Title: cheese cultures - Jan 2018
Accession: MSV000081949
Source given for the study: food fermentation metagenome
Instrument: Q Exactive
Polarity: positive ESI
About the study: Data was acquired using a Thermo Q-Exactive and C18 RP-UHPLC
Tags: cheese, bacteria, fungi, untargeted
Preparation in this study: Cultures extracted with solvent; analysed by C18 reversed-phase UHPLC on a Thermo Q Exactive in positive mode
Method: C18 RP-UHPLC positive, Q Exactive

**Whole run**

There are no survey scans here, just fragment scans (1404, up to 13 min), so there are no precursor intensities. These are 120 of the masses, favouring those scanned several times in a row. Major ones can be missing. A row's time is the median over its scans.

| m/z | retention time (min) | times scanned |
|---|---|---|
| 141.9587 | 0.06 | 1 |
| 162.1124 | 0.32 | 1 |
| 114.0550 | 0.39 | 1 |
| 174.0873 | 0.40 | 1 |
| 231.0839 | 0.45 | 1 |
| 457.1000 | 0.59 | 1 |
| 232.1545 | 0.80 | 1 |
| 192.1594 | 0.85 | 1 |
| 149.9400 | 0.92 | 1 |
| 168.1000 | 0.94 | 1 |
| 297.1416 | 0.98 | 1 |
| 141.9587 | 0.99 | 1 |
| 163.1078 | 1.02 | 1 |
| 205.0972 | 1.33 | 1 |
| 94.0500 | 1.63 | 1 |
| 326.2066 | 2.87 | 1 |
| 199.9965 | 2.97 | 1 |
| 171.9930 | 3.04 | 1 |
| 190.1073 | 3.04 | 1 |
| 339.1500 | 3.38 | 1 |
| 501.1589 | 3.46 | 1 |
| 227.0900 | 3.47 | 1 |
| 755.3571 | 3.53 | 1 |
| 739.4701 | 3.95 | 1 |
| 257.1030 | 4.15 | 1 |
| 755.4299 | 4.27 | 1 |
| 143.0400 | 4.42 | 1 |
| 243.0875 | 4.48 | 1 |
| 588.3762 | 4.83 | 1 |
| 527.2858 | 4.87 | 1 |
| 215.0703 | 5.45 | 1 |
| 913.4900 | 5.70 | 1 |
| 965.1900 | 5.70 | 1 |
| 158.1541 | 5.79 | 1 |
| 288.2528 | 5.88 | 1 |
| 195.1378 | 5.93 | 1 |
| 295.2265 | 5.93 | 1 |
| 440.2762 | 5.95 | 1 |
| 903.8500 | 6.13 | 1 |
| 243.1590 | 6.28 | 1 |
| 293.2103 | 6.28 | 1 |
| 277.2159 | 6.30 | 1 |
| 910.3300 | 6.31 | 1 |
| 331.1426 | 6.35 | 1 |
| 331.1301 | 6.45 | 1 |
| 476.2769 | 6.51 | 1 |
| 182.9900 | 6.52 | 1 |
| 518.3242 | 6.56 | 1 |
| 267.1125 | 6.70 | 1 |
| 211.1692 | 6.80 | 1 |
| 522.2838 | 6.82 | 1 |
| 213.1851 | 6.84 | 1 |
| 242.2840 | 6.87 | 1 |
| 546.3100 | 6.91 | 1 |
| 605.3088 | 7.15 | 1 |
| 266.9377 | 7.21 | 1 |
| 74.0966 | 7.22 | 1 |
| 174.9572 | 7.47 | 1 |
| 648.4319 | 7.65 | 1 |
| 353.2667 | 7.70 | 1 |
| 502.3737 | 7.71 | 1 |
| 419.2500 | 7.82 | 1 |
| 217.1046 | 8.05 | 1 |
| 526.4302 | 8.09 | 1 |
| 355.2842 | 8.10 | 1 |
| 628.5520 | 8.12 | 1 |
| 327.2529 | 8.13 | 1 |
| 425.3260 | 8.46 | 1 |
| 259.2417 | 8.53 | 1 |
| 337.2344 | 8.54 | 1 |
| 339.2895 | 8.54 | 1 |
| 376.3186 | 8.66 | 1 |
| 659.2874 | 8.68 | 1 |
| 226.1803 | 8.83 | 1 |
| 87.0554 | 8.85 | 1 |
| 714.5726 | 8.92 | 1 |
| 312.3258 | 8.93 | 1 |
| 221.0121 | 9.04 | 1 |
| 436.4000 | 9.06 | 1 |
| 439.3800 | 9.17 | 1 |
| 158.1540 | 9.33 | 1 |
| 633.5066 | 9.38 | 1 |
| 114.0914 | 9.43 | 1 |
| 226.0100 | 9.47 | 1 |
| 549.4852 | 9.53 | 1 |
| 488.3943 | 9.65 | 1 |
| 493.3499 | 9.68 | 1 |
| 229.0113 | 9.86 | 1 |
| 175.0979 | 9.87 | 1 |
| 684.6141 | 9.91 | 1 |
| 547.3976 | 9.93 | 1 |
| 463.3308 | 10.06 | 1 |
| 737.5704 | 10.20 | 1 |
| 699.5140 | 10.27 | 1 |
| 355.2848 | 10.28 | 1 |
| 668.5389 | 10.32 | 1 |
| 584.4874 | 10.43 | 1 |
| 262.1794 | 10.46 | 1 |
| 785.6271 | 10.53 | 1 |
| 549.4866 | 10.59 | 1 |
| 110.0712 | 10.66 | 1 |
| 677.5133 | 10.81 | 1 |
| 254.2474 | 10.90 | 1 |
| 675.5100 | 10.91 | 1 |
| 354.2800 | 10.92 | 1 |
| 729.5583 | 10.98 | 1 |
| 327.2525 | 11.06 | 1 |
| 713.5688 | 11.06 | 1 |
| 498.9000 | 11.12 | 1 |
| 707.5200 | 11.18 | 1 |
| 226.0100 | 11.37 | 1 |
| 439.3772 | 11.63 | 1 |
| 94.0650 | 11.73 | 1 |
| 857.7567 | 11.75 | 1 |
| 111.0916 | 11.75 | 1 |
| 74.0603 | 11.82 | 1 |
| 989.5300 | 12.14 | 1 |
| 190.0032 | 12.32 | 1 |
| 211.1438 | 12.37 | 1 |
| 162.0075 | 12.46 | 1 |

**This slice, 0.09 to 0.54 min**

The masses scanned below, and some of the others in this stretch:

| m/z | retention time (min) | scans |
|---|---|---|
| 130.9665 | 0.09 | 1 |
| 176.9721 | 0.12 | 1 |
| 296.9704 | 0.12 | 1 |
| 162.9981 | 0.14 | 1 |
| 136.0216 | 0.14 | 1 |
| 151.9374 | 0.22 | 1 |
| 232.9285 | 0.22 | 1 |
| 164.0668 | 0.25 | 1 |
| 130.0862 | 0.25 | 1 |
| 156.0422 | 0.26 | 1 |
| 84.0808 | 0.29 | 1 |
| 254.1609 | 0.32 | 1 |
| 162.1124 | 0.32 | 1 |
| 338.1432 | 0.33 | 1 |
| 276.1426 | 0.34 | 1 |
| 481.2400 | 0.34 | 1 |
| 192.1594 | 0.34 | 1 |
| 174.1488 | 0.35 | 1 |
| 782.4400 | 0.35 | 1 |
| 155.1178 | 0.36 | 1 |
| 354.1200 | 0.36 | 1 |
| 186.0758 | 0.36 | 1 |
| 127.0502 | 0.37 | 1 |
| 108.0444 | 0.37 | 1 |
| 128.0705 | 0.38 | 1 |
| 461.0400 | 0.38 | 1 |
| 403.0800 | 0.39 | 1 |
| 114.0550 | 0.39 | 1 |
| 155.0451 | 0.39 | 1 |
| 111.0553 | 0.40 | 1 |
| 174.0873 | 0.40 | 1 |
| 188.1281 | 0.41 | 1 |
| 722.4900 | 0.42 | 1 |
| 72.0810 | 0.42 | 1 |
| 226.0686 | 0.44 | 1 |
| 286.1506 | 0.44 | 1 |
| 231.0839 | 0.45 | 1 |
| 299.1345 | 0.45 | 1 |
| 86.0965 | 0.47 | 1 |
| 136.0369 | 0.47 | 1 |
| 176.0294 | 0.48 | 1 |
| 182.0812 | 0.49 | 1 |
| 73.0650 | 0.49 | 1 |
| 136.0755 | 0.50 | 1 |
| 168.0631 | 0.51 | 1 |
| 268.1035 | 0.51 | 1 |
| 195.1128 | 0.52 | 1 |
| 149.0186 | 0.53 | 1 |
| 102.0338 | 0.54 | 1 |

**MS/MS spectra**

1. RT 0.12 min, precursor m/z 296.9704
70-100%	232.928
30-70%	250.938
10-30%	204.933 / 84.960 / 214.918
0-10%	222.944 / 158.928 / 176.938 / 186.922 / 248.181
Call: Reads as inorganic or metal-containing ion. (p = 0.80)

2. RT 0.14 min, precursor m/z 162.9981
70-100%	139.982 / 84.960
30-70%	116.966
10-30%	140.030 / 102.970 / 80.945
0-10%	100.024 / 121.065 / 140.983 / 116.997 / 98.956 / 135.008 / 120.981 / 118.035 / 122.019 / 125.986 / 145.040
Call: Reads as inorganic or metal-containing ion. (p = 0.80)

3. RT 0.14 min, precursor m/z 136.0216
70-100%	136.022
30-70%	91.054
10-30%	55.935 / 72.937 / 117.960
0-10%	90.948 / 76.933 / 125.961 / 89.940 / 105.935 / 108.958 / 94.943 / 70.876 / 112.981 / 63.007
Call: Reads as inorganic or metal-containing ion. (p = 0.80)

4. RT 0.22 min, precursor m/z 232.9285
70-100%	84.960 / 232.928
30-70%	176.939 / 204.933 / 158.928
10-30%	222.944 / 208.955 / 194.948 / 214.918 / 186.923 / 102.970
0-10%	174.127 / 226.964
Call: Reads as inorganic or metal-containing ion. (p = 0.80)

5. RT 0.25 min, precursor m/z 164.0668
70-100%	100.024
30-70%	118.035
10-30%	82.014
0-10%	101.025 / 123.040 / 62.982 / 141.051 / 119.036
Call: Likely magnesium adduct ion: MgC6H10N3O+. (p = 0.56)

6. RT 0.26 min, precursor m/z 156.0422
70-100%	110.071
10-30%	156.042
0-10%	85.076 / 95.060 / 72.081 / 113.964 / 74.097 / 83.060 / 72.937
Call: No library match. No formula scored well. Small ions: 72.081 C4H10N+.

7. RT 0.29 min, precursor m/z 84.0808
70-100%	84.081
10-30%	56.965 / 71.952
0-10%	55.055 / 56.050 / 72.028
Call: Ion formula C5H10N+; adduct and structure open.

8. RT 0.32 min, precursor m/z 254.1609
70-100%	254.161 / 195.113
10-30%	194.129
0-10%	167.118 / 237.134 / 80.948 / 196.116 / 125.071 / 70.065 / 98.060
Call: [M+H]+ of C11H19N5O2; a weak lead is Verpacamide A, NC(N)=NCCCC1NC(=O)C2CCCN2C1=O or something close to it. (p = 0.60).
Fragment ions:
- 167.118 C9H15N2O+
- 194.129 C10H16N3O+
- 195.113 C10H15N2O2+
- 237.134 C11H17N4O2+
- 254.161 C11H20N5O2+ precursor

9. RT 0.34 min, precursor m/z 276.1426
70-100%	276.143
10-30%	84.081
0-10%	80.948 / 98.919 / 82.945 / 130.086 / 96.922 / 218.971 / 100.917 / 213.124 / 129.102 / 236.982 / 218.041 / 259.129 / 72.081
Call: Ion formula C11H19N5NaO2+; adduct and structure open. Another ion of the same compound would help confirm this.

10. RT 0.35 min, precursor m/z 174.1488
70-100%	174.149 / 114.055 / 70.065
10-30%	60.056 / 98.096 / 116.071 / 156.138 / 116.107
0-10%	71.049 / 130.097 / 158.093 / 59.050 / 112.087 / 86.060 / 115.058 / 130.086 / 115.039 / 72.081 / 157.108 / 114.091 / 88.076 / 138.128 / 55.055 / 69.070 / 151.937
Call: Ion formula C9H20NO2+; adduct and structure open. (p = 1.00).
Fragment ions:
- 59.050 C3H7O+
- 70.065 C4H8N+
- 71.049 C4H7O+
- 86.060 C4H8NO+
- 98.096 C6H12N+
- 116.071 C5H10NO2+
- 116.107 C6H14NO+
- 156.138 C9H18NO+
- 174.149 C9H20NO2+ precursor

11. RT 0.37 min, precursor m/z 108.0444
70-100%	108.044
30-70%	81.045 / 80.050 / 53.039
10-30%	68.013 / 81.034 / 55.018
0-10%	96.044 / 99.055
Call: Tentative composition C6H6NO+. (p = 0.86).
Fragment ions:
- 53.039 C4H5+
- 55.018 C3H3O+
- 68.013 C3H2NO+
- 80.050 C5H6N+
- 81.034 C5H5O+
- 108.044 C6H6NO+ precursor
Candidates for C6H7NO2 [M+H-H2O]+, with the chance of each:
- 3-amino-4-hydroxycyclohexa-2,5-dien-1-one, NC1=CC(=O)C=CC1O (0.17)
- 6-(hydroxymethyl)pyridin-3-ol, OCc1ccc(O)cn1 (0.07)
- 2-(hydroxymethyl)-3H-pyridin-4-one, O=C1C=CN=C(CO)C1 (0.05)
- something else (0.71)

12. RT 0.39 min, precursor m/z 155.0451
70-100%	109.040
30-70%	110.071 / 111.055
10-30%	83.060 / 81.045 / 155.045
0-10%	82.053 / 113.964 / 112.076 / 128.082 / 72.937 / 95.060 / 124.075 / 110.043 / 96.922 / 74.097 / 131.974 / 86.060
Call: Tentatively 3-(1H-imidazol-5-yl)-2-oxopropanoic acid, O=C(O)C(=O)Cc1cnc[nH]1 (C6H6N2O3, [M+H]+). (p = 0.52).
Fragment ions:
- 81.045 C4H5N2+
- 83.060 C4H7N2+
- 109.040 C5H5N2O+
- 111.055 C5H7N2O+
- 155.045 C6H7N2O3+ precursor
Candidates for C6H6N2O3 [M+H]+, with the chance of each:
- 3-(1H-imidazol-5-yl)-2-oxopropanoic acid, O=C(O)C(=O)Cc1cnc[nH]1 (0.52)
- something else (0.48)

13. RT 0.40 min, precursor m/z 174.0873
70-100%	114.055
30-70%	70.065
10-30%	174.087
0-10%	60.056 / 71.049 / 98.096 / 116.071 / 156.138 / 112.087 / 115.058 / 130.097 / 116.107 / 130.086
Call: Tentatively 2-oxoarginine, N=C(N)NCCCC(=O)C(=O)O (C6H11N3O3, [M+H]+). (p = 0.70).
Fragment ions:
- 70.065 C4H8N+
- 71.049 C4H7O+
- 114.055 C5H8NO2+
- 116.071 C5H10NO2+
- 174.087 C6H12N3O3+ precursor
Candidates for C6H11N3O3 [M+H]+, with the chance of each:
- 2-oxoarginine, N=C(N)NCCCC(=O)C(=O)O (0.70)
- something else (0.30)

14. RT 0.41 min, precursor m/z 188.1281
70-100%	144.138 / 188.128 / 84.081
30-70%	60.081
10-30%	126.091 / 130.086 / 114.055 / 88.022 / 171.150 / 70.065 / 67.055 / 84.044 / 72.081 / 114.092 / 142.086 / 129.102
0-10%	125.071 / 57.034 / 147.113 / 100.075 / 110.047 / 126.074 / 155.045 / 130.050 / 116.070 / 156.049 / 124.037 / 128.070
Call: Tentative composition C9H18NO3+. This spectrum alone may not be enough to confirm it. (p = 0.84).
Fragment ions:
- 57.034 C3H5O+
- 60.081 C3H10N+
- 67.055 C5H7+
- 70.065 C4H8N+
- 72.081 C4H10N+
- 84.044 C4H6NO+
- 84.081 C5H10N+
- 100.075 C5H10NO+
- 114.055 C5H8NO2+
- 114.092 C6H12NO+
- 126.091 C7H12NO+
- 130.086 C6H12NO2+
- 142.086 C7H12NO2+
- 144.138 C8H18NO+
- 188.128 C9H18NO3+ precursor

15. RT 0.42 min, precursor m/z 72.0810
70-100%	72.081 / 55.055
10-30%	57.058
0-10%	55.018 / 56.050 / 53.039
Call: Tentative composition C4H10N+. May be an in-source fragment. (p = 0.87).
Fragment ions:
- 55.055 C4H7+
- 56.050 C3H6N+
- 72.081 C4H10N+ precursor

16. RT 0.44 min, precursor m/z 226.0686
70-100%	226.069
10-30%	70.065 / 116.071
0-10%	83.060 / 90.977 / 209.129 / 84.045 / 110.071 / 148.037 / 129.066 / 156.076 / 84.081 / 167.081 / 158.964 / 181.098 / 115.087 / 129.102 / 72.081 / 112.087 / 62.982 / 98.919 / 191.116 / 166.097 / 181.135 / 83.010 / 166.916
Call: Tentative composition C8H13NNaO5+. Another ion of the same compound would help confirm this. (p = 0.88).
Fragment ions:
- 70.065 C4H8N+
- 72.081 C4H10N+
- 83.010 C2H4NaO2+
- 84.045 C4H6NO+
- 84.081 C5H10N+
- 116.071 C5H10NO2+
- 148.037 C6H7NNaO2+
- 226.069 C8H13NNaO5+ precursor

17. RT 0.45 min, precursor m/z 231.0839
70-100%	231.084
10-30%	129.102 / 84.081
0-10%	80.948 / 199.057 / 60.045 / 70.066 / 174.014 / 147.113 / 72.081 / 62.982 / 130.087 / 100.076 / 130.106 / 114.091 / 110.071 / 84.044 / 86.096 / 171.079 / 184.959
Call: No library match. No formula scored well. Losses from the precursor: CH4O to 199.057. Small ions: 110.071 C5H8N3+, 100.076 C5H10NO+, 84.081 C5H10N+, 84.044 C4H6NO+, 72.081 C4H10N+, 70.066 C4H8N+, 60.045 C2H6NO+.

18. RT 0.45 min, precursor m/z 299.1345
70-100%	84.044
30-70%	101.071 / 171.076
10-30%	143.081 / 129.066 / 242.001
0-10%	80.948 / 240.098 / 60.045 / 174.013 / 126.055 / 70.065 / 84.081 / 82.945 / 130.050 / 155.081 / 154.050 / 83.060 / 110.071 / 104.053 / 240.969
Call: Likely formula C12H18N4O5 ([M+H]+, ion C12H19N4O5+). (p = 0.72). Likely class: Carboxylic acids and derivatives.
Fragment ions:
- 60.045 C2H6NO+
- 84.044 C4H6NO+
- 101.071 C4H9N2O+
- 129.066 C5H9N2O2+
- 143.081 C6H11N2O2+
- 171.076 C7H11N2O3+
- 240.098 C10H14N3O4+
Candidates for C12H18N4O5 [M+H]+, with the chance of each:
- CC(=O)NC(CCC(N)=O)C(=O)NC1CCC(=O)NC1=O (in silico) (0.16)
- CC(=O)NC(CCC(N)=O)C(=O)NC(=O)C1CCC(=O)N1 (in silico) (0.03)
- something else (0.81)

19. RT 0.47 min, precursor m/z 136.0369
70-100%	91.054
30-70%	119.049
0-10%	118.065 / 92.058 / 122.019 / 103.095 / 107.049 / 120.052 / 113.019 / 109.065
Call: Ion formula C5H7NNaO2+; adduct and structure open. Another ion of the same compound would help confirm this. Some main peaks are unassigned, so the spectrum may be mixed.

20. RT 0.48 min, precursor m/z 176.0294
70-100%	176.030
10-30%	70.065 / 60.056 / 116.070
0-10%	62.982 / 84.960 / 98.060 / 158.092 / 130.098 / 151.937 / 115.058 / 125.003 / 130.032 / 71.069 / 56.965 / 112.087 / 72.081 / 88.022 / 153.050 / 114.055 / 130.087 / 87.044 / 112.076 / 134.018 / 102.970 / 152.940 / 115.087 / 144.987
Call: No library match. No formula scored well.

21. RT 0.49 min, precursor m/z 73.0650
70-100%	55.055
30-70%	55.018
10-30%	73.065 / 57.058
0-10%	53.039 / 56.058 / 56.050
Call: Likely formula C4H8O ([M+H]+, ion C4H9O+). A better scan would help confirm this. (p = 0.89).
Fragment ions:
- 55.055 C4H7+
- 73.065 C4H9O+ precursor
Candidates for C4H8O [M+H]+, with the chance of each:
- Tetrahydrofuran, C1CCOC1 (0.31)
- Butanone, CCC(C)=O (0.07)
- 2-methylpropanal, CC(C)C=O (0.05)
- Cyclobutanol, OC1CCC1 (0.03)
- something else (0.54)

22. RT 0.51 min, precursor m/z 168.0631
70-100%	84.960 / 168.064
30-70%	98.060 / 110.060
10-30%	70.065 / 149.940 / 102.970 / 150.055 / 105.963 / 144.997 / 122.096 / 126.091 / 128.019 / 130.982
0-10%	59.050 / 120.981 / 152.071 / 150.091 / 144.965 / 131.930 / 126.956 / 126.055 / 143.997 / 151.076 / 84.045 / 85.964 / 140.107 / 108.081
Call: Reads as inorganic or metal-containing ion. A better scan would help confirm this. (p = 0.78)

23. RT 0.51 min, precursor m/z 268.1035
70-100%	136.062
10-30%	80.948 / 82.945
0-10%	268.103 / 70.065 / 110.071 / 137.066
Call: [M+H]+ of C10H13N5O4; a weak lead is Adenosine, Nc1ncnc2c1ncn2C1OC(CO)C(O)C1O or something close to it. (p = 0.59).
Fragment ions:
- 70.065 C4H8N+
- 136.062 C5H6N5+
- 268.103 C10H14N5O4+ precursor
Candidates for C10H13N5O4 [M+H]+, with the chance of each:
- Adenosine, Nc1ncnc2c1ncn2C1OC(CO)C(O)C1O (0.30)
- something else (0.70)

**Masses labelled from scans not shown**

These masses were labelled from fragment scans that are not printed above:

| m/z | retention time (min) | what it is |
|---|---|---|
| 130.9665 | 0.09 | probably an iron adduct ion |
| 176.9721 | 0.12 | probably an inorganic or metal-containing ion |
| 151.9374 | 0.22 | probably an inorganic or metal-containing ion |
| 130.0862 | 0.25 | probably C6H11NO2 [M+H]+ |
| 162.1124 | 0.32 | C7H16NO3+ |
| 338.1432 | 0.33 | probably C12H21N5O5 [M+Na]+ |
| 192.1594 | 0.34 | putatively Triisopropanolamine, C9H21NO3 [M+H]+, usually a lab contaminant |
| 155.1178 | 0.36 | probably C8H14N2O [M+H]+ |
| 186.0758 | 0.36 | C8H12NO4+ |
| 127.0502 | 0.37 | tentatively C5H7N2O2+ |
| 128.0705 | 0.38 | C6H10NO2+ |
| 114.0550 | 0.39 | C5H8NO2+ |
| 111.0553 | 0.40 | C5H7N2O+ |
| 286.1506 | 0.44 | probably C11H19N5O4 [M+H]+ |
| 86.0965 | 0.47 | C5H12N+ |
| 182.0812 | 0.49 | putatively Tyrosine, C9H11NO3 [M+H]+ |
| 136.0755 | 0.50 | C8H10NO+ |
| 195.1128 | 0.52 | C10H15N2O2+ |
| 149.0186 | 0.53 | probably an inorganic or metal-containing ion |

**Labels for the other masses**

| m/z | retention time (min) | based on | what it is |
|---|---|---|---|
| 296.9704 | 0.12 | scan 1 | probably an inorganic or metal-containing ion |
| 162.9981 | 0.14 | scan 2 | probably an inorganic or metal-containing ion |
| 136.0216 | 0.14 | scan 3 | probably an inorganic or metal-containing ion |
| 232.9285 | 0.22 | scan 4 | probably an inorganic or metal-containing ion |
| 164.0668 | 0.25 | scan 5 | probably a magnesium adduct ion |
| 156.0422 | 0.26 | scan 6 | unknown |
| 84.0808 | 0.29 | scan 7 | probably C5H10N+ |
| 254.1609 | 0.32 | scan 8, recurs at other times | tentatively Verpacamide A or an isomer, C11H19N5O2 [M+H]+ (perhaps background, or a peak's tail) |
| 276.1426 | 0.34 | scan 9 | probably C11H19N5NaO2+ |
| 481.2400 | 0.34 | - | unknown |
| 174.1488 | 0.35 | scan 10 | C9H20NO2+ |
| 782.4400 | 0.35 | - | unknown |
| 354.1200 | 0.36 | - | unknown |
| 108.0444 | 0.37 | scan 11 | tentatively C6H6NO+ |
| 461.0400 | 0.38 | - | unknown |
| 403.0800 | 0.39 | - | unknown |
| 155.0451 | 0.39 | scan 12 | tentatively 3-(1H-imidazol-5-yl)-2-oxopropanoic acid, C6H6N2O3 [M+H]+ |
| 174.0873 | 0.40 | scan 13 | tentatively 2-oxoarginine, C6H11N3O3 [M+H]+ |
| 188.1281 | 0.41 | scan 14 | tentatively C9H18NO3+ |
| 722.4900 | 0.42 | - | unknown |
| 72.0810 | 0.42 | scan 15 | tentatively C4H10N+ |
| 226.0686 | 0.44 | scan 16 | tentatively C8H13NNaO5+ |
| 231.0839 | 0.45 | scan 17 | unknown |
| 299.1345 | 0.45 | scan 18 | probably C12H18N4O5 [M+H]+ |
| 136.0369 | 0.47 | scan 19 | probably C5H7NNaO2+ (the spectrum may be mixed) |
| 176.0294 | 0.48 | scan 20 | unknown |
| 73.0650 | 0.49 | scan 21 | probably C4H8O [M+H]+ |
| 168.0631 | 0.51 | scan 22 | probably an inorganic or metal-containing ion |
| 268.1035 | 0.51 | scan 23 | tentatively Adenosine or an isomer, C10H13N5O4 [M+H]+ |
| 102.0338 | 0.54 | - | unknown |